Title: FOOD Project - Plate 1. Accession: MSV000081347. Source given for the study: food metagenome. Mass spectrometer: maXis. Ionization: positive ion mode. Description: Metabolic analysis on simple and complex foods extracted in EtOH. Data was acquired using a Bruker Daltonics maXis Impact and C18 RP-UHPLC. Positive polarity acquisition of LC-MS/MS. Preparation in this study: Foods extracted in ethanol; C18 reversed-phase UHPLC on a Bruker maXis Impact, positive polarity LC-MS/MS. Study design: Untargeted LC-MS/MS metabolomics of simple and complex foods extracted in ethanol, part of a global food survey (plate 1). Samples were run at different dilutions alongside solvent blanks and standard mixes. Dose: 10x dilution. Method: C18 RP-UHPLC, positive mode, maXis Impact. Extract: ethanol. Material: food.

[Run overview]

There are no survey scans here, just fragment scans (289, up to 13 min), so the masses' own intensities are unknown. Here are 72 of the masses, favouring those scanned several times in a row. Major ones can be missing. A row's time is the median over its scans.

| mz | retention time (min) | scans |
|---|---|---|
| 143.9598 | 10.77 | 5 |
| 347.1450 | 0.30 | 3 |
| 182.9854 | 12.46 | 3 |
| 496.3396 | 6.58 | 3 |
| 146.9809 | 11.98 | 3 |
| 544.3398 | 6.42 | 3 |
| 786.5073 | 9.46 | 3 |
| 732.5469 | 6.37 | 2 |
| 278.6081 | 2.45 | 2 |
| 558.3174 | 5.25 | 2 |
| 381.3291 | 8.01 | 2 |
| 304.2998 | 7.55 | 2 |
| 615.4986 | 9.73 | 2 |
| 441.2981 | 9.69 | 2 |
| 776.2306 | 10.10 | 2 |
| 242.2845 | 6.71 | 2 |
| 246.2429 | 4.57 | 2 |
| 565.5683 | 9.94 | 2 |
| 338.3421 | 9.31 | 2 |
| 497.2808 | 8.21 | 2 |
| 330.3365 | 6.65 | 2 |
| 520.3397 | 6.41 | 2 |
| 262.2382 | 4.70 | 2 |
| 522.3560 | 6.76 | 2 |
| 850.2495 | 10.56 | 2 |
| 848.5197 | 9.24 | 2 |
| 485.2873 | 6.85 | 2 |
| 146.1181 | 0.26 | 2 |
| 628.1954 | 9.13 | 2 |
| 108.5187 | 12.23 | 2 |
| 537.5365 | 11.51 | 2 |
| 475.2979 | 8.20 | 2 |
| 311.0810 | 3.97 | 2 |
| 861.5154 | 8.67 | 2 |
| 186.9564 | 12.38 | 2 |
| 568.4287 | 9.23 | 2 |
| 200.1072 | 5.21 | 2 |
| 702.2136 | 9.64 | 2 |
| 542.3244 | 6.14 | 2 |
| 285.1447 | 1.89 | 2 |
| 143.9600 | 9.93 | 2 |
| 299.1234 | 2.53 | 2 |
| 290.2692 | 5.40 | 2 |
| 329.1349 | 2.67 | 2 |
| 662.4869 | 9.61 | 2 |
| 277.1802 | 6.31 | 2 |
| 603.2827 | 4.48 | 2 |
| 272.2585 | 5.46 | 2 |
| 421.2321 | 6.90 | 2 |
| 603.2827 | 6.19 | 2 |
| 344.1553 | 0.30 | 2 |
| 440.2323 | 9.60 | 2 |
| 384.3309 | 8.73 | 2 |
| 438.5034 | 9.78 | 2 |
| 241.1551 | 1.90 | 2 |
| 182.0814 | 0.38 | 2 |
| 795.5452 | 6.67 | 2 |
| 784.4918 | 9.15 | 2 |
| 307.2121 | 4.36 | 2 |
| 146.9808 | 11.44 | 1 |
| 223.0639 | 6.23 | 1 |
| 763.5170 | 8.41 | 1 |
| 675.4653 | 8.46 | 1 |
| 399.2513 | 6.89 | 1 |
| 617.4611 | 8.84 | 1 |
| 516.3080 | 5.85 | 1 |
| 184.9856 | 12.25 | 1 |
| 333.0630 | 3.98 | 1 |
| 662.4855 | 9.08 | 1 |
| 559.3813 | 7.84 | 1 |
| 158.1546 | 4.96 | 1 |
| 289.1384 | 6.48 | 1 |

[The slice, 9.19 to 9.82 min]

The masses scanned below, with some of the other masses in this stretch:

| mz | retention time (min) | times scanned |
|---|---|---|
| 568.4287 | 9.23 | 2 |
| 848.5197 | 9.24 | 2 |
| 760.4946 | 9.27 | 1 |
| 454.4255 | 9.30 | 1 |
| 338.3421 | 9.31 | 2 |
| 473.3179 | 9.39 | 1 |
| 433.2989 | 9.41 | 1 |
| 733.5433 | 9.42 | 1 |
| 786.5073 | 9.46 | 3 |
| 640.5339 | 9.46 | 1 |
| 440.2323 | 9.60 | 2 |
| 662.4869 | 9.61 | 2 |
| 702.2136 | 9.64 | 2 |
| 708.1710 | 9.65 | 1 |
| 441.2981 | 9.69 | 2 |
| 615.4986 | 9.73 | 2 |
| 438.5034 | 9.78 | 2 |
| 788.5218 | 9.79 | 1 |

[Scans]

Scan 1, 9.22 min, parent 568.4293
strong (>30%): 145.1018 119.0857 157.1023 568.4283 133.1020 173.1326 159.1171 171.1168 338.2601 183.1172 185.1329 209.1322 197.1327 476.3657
Low-mass fragments fit 159.1171 C12H15+, 157.1023 C12H13+, 145.1018 C11H13+, 133.1020 C10H13+, 119.0857 C9H11+.

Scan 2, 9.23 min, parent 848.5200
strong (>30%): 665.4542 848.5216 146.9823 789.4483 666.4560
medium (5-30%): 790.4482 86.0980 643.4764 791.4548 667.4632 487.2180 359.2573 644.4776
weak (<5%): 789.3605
Likely the lipid PC 40:10 (C48H76NO8P, [M+Na]+). (p = 0.74).
Annotated peaks:
- 146.9823 C2H5NaO4P+
- 359.2573 C21H36NaO3+
- 643.4764 C43H63O4+
- 789.4483 C45H67NaO8P+
- 790.4482 C44H66NNaO8P+
- 848.5216 precursor

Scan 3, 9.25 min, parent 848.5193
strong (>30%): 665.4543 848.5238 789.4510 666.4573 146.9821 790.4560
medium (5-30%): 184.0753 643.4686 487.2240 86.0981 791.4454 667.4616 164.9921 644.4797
Likely the lipid PC 40:10 (C48H76NO8P, [M+Na]+). (p = 0.74).
Annotated peaks:
- 146.9821 C2H5NaO4P+
- 487.2240 C25H37NaO6P+
- 644.4797 C37H68NNaO4P+
- 789.4510 C45H67NaO8P+
- 790.4560 C45H68NaO8P+•
- 848.5238 precursor

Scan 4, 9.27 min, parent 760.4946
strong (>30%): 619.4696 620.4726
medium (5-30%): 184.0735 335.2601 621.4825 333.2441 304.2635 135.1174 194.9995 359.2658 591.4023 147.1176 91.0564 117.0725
The ion is C43H71NO8P+. (p = 0.99).
Annotated peaks:
- 135.1174 C10H15+
- 147.1176 C11H15+
- 184.0735 C5H15NO4P+
- 333.2441 C21H33O3+
- 335.2601 C21H35O3+

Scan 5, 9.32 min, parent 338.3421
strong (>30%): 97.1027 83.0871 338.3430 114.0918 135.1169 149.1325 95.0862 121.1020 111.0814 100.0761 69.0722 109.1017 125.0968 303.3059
C22H44NO+; most likely C22H43NO as [M+H]+. No structure assigned. (p = 0.96). Class: Fatty Acyls.
Annotated peaks:
- 95.0862 C7H11+
- 97.1027 C7H13+
- 100.0761 C5H10NO+
- 109.1017 C8H13+
- 111.0814 C7H11O+
- 114.0918 C6H12NO+
- 121.1020 C9H13+
- 125.0968 C8H13O+
- 135.1169 C10H15+
- 149.1325 C11H17+
- 303.3059 C22H39+
- 338.3430 precursor

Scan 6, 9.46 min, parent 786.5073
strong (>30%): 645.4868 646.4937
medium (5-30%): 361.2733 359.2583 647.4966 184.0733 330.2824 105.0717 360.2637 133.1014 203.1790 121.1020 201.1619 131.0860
The ion is C45H73NO8P+.

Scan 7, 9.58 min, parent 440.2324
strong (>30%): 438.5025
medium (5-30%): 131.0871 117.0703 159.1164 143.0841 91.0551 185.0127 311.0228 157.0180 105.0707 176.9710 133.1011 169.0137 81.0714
Low-mass fragments fit 117.0703 C9H9+, 105.0707 C8H9+, 91.0551 C7H7+.

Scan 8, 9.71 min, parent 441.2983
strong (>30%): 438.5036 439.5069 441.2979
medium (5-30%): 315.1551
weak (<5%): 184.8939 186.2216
Ion formula probably C26H42NaO4+. Some main peaks are unassigned, so the spectrum may be mixed.

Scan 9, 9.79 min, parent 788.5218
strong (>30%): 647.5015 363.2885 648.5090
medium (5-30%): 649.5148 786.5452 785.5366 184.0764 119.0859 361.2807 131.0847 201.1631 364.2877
The ion is C45H75NO8P+.

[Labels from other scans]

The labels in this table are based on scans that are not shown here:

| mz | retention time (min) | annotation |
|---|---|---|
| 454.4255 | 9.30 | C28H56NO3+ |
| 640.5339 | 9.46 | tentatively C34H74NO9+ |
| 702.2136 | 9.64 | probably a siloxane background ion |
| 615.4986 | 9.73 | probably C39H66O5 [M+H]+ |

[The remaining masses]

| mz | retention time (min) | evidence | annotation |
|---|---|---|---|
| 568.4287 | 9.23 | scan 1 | unknown |
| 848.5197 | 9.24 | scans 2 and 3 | likely PC 40:10, C48H76NO8P [M+Na]+ |
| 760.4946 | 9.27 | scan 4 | C43H71NO8P+ |
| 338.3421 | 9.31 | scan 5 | probably C22H43NO [M+H]+ |
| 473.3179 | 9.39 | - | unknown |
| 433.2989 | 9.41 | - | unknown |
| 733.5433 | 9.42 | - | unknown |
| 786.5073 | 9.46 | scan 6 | probably C45H73NO8P+ |
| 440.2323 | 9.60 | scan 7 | unknown |
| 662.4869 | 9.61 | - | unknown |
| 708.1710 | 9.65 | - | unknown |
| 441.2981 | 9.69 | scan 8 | tentatively C26H42NaO4+ (the spectrum may be mixed) |
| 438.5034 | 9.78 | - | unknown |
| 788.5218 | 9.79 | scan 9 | probably C45H75NO8P+ |